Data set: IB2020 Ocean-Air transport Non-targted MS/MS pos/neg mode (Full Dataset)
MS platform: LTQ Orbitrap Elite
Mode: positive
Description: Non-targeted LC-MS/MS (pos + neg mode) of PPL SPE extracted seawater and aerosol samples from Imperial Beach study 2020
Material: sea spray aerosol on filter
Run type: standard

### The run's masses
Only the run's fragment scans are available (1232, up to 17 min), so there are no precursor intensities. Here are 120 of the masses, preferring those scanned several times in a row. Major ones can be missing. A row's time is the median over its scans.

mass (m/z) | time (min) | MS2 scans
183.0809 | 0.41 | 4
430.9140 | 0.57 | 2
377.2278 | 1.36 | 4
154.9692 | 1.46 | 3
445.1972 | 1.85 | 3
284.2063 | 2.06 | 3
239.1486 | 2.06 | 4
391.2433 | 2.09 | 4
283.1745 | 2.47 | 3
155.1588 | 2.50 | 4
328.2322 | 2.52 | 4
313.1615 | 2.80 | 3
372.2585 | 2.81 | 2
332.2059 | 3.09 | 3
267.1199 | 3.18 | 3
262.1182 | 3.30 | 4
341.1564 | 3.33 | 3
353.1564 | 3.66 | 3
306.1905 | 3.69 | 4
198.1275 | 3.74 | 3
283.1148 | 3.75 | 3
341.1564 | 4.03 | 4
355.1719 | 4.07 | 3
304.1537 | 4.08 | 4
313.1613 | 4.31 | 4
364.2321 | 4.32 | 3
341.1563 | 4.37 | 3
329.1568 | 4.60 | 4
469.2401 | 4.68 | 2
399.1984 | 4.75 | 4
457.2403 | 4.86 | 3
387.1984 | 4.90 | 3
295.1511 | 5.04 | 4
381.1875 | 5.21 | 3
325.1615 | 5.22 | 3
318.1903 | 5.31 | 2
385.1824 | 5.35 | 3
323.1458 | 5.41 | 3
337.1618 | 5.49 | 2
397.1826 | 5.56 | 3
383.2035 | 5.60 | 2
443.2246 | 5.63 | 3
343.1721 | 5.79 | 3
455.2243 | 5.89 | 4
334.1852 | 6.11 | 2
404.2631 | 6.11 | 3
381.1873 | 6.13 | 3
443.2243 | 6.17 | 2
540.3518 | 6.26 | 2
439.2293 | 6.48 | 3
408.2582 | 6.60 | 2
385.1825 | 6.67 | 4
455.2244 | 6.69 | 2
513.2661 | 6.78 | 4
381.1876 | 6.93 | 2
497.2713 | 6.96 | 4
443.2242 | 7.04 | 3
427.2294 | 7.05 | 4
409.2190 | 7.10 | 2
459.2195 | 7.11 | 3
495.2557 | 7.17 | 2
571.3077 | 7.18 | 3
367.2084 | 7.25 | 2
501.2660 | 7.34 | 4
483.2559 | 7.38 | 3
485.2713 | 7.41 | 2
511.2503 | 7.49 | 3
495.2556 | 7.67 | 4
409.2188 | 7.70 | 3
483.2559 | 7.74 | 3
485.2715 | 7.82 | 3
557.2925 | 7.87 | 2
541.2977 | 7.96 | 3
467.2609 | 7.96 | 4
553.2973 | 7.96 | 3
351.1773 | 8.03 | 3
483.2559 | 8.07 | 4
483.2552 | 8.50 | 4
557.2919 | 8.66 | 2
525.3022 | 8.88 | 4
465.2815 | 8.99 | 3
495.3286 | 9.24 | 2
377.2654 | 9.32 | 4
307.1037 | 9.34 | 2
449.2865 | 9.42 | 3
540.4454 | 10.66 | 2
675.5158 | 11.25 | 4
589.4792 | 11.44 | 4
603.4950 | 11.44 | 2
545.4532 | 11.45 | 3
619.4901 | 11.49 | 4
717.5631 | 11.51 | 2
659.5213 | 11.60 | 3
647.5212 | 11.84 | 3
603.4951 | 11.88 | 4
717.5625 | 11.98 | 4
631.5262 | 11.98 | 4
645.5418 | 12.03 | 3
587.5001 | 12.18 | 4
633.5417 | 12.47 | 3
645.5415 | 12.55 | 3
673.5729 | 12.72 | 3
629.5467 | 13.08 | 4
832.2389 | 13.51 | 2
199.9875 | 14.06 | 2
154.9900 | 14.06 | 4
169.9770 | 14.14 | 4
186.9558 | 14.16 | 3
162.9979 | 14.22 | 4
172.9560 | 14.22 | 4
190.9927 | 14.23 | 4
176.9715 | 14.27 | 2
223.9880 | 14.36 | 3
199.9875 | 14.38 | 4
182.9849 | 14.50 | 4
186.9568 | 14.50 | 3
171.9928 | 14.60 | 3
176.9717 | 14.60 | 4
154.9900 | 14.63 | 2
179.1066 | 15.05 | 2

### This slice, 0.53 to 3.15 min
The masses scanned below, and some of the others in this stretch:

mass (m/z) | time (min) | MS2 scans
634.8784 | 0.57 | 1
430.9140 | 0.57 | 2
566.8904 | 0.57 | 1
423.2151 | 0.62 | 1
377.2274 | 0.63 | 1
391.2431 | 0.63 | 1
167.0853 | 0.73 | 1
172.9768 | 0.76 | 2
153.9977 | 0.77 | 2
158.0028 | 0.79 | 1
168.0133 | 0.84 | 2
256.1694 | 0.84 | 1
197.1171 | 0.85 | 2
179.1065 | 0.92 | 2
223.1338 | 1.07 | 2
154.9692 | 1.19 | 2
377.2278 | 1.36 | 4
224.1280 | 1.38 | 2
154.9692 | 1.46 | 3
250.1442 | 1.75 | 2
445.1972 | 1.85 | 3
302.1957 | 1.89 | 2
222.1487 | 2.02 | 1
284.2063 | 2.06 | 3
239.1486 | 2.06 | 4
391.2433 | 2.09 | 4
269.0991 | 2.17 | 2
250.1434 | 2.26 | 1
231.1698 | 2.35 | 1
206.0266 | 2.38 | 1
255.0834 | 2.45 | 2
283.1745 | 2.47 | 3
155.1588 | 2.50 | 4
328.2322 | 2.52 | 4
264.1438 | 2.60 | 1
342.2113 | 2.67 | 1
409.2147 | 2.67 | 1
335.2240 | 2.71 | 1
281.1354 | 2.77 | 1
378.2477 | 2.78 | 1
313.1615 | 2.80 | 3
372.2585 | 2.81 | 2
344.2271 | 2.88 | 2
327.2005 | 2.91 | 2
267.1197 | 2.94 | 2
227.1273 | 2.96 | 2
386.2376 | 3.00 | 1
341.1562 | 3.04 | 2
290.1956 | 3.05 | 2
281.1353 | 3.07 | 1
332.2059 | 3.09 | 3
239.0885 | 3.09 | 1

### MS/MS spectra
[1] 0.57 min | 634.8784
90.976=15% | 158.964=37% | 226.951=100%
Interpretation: Reads as salt cluster ion. Confidence 0.80.

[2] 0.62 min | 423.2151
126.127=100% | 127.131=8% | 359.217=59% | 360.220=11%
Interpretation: [M+H]+ of C18H34N2O7S; a weak lead is Lincomycin sulfoxide, CCCC1CC(C(=O)NC(C(C)O)C2OC([S+](C)[O-])C(O)C(O)C2O)N(C)C1 or something close to it. Confidence 0.51. Class: Carboxylic acids and derivatives.
Candidates for C18H34N2O7S [M+H]+, with the chance of each:
- Lincomycin sulfoxide, CCCC1CC(C(=O)NC(C(C)O)C2OC([S+](C)[O-])C(O)C(O)C2O)N(C)C1 32%
- CCCC1CC(NC(=O)C(C(C)O)C2OC([S+](C)[O-])C(O)C(O)C2O)N(C)C1 4%
- none of these 64%

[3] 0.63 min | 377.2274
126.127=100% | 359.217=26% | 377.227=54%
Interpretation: Mass differences fit H2O to 359.217. Best ion formula, uncertain: C17H33N2O7+. Confidence 0.68. Class: Carboxylic acids and derivatives.
Candidates for C17H32N2O7 [M+H]+, with the chance of each:
- CCCC1CC(C(=O)NC(C(C)O)C2OC(O)C(O)C(O)C2O)N(C)C1 23%
- none of these 77%

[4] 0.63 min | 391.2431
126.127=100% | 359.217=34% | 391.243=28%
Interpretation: Likely formula C18H34N2O7 ([M+H]+, ion C18H35N2O7+). Confidence 0.82. Class: Carboxylic acids and derivatives.
Candidates for C18H34N2O7 [M+H]+, with the chance of each:
- CCCC1CC(C(=O)NC(C(C)O)C2OC(OC)C(O)C(O)C2O)N(C)C1 (in silico) 20%
- none of these 80%

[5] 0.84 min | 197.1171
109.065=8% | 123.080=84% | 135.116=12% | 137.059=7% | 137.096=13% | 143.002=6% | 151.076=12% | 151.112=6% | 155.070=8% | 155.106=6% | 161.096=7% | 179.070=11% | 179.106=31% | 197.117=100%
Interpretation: Fragment formulas: 179.106 C11H15O2+, 155.070 C8H11O3+, 137.096 C9H13O+, 135.116 C10H15+, 123.080 C8H11O+, 109.065 C7H9O+. The ion is C11H17O3+. Confidence 1.00.

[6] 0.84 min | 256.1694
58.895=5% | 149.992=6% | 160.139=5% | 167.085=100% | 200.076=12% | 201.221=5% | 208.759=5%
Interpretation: The ion is C17H22NO+. A better scan would help confirm this. Confidence 0.97.

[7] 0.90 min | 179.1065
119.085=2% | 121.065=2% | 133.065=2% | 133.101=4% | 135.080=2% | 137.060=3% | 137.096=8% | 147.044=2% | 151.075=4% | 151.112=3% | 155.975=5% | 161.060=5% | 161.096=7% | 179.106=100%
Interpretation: The ion is C11H15O2+. Confidence 1.00.

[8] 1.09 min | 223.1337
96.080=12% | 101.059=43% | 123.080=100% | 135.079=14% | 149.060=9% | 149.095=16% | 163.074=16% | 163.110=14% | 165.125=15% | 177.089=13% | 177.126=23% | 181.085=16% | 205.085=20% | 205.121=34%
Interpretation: Small ions: 123.080 C8H11O+, 101.059 C5H9O2+. Formula: undetermined. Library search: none.

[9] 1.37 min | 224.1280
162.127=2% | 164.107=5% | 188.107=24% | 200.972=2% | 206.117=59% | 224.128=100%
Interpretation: Peaks explained: 206.117 C12H16NO2+, 188.107 C12H14NO+, 164.107 C10H14NO+. The ion is C12H18NO3+. Confidence 1.00.

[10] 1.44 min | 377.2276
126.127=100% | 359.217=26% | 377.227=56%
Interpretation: Likely formula C17H32N2O7 ([M+H]+, ion C17H33N2O7+). Confidence 0.97. Class: Carboxylic acids and derivatives.
Candidates for C17H32N2O7 [M+H]+, with the chance of each:
- CCCC1CC(C(=O)NC(C(C)O)C2OC(O)C(O)C(O)C2O)N(C)C1 32%
- none of these 68%

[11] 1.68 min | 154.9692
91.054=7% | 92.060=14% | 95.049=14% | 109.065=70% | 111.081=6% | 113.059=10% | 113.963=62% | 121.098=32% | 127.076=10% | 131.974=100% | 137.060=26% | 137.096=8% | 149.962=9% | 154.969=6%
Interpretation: Reads as inorganic or metal-containing ion. Confidence 0.80.

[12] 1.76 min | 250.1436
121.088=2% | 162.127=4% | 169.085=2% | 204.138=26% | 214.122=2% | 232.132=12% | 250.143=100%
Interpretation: Fragment formulas: 232.132 C14H18NO2+, 204.138 C13H18NO+. The ion is C14H20NO3+. Confidence 1.00.

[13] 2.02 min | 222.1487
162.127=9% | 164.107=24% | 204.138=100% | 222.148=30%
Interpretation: The ion is C13H20NO2+. Confidence 1.00.

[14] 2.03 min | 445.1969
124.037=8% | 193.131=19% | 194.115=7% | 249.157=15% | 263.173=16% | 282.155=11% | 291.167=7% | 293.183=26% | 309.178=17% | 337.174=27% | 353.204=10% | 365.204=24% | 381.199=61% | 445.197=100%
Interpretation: [M+Na]+ of C18H34N2O7S; a weak lead is Lincomycin sulfoxide, CCCC1CC(C(=O)NC(C(C)O)C2OC([S+](C)[O-])C(O)C(O)C2O)N(C)C1 or something close to it. Confidence 0.51. Class: Carboxylic acids and derivatives.
Candidates for C18H34N2O7S [M+Na]+, with the chance of each:
- Lincomycin sulfoxide, CCCC1CC(C(=O)NC(C(C)O)C2OC([S+](C)[O-])C(O)C(O)C2O)N(C)C1 46%
- none of these 54%

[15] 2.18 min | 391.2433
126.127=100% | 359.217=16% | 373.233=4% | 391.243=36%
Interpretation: Mass differences fit CH4O to 359.217. Likely formula C18H34N2O7 ([M+H]+, ion C18H35N2O7+). Confidence 0.82. Class: Carboxylic acids and derivatives.
Candidates for C18H34N2O7 [M+H]+, with the chance of each:
- CCCC1CC(C(=O)NC(C(C)O)C2OC(OC)C(O)C(O)C2O)N(C)C1 (in silico) 20%
- none of these 80%

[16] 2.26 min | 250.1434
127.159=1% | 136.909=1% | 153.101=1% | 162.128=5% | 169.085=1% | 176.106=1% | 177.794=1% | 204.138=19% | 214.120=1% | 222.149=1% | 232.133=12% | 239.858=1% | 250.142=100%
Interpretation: The ion is C14H20NO3+. Confidence 1.00.

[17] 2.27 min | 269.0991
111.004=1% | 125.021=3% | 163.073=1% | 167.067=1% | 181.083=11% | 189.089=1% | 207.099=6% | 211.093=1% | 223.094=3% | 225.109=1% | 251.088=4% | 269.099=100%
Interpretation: Assigned ions: 251.088 C11H16NaO5+, 223.094 C10H16NaO4+, 207.099 C10H16NaO3+, 181.083 C8H14NaO3+. Likely formula C11H18O6 ([M+Na]+, ion C11H18NaO6+). Confidence 0.99.

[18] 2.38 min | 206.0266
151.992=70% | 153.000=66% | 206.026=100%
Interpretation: Best ion formula, uncertain: C10H8NO2S+. This ion alone may not settle the call. Confidence 0.72.

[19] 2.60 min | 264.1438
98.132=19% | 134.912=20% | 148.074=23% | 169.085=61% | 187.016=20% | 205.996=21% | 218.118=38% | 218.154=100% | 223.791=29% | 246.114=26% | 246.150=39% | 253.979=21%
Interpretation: Best ion formula, uncertain: C11H22NO6+. This ion alone may not settle the call.

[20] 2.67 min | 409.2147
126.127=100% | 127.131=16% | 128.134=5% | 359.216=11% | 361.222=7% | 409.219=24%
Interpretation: Small ions: 126.127 C8H16N+. Tentative formulas, best first: C21H33N2O4S+, score 0.11. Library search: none.

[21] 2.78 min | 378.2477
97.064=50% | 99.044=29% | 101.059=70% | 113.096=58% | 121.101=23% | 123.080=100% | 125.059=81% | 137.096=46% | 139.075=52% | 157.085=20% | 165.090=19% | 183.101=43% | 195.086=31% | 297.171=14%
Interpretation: Small ions: 137.096 C9H13O+, 125.059 C7H9O2+, 123.080 C8H11O+, 113.096 C7H13O+, 97.064 C6H9O+. Tentative formulas, best first: C18H36NO7+, score 0.70. If right, neutral C18H32O7, [M+NH4]+. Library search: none.

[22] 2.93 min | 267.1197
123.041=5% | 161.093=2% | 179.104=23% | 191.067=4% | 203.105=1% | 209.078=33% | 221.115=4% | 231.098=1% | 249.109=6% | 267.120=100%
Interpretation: Likely formula C12H20O5 ([M+Na]+, ion C12H20NaO5+). Confidence 0.91.

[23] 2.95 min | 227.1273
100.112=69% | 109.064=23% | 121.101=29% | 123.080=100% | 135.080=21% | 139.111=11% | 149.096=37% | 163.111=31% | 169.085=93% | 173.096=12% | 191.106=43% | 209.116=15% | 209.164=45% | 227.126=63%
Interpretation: Mass differences fit H2O to 209.116, 2 H2O to 191.106, 3 H2O to 173.096, CH2O2 + H2O to 163.111. Likely formula C12H18O4 ([M+H]+, ion C12H19O4+). Confidence 0.82.

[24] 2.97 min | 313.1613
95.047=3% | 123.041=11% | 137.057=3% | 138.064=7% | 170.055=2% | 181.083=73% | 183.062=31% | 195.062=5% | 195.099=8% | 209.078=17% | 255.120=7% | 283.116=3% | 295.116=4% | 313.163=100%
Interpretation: Likely formula C14H26O6 ([M+Na]+, ion C14H26NaO6+). Confidence 0.87.

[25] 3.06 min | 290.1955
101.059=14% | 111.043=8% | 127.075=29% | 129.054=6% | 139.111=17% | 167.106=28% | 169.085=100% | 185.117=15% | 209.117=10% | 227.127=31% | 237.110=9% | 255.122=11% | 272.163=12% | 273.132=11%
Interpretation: Best ion formula, uncertain: C14H28NO5+.

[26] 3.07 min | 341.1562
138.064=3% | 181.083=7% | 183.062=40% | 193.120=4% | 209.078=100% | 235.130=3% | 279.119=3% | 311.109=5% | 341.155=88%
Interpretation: Likely formula C15H26O7 ([M+Na]+, ion C15H26NaO7+). Confidence 0.78.

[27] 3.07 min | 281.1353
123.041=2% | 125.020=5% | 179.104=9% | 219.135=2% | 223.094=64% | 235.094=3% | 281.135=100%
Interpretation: Likely formula C13H22O5 ([M+Na]+, ion C13H22NaO5+). Confidence 0.85.

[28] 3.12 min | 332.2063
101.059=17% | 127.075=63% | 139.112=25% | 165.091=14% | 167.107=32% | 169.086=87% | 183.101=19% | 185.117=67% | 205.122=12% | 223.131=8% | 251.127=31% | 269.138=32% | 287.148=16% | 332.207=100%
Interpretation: Mass differences fit C2H7N to 287.148. Likely formula C16H26O6 ([M+NH4]+, ion C16H30NO6+). Confidence 0.82.

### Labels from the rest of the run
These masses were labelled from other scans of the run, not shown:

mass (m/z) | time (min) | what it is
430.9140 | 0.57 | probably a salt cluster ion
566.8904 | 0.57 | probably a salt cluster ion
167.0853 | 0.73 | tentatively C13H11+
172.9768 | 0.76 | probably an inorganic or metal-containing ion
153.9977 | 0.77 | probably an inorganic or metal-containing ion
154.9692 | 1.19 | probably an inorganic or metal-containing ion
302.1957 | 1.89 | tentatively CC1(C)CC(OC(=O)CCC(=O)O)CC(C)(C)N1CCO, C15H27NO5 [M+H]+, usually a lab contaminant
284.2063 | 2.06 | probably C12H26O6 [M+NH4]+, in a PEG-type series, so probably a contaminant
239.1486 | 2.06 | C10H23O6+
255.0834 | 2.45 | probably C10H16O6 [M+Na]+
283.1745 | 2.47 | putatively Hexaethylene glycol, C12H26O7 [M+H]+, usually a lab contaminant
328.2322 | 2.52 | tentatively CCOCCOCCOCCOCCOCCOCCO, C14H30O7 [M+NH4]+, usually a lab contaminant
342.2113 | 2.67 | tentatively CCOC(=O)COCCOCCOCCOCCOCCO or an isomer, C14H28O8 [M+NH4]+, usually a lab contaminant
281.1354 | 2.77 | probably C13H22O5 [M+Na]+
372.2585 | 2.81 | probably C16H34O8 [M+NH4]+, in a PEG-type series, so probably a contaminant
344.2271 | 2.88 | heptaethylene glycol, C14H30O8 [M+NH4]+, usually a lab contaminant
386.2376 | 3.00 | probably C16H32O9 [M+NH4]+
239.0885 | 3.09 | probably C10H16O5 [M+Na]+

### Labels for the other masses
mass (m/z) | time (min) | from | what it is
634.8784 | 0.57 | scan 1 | probably a salt cluster ion
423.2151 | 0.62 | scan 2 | tentatively Lincomycin sulfoxide or an isomer, C18H34N2O7S [M+H]+
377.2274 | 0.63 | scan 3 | tentatively C17H33N2O7+
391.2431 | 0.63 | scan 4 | probably C18H34N2O7 [M+H]+
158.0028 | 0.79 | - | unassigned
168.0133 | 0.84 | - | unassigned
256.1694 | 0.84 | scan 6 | probably C17H22NO+
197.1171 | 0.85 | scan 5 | C11H17O3+
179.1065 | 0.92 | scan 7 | C11H15O2+
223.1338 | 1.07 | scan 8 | unassigned
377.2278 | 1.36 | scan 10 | probably C17H32N2O7 [M+H]+
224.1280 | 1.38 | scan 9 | C12H18NO3+
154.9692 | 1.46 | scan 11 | probably an inorganic or metal-containing ion
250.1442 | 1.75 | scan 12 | C14H20NO3+
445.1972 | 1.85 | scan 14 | tentatively Lincomycin sulfoxide or an isomer, C18H34N2O7S [M+Na]+
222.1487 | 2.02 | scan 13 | C13H20NO2+
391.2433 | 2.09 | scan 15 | probably C18H34N2O7 [M+H]+
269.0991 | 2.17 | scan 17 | probably C11H18O6 [M+Na]+
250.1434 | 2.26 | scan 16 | C14H20NO3+
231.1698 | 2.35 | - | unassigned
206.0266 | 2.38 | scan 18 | tentatively C10H8NO2S+
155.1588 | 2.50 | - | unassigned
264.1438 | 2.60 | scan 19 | tentatively C11H22NO6+
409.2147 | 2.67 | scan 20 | unassigned
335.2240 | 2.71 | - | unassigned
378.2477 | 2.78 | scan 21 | unassigned
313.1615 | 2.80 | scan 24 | probably C14H26O6 [M+Na]+
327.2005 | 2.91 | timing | probably [M+H]+ of the molecule that gives 344.2271 (heptaethylene glycol), usually a lab contaminant
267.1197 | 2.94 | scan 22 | probably C12H20O5 [M+Na]+
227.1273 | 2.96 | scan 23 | probably C12H18O4 [M+H]+
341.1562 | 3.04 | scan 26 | probably C15H26O7 [M+Na]+
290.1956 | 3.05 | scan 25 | tentatively C14H28NO5+
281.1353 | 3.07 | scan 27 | probably C13H22O5 [M+Na]+
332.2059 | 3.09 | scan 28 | probably C16H26O6 [M+NH4]+

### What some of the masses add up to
- At 2.88 min, 2 masses probably come from one molecule, heptaethylene glycol (C14H30O8), usually a lab contaminant: 344.2271 [M+NH4]+ and 327.2005 [M+H]+.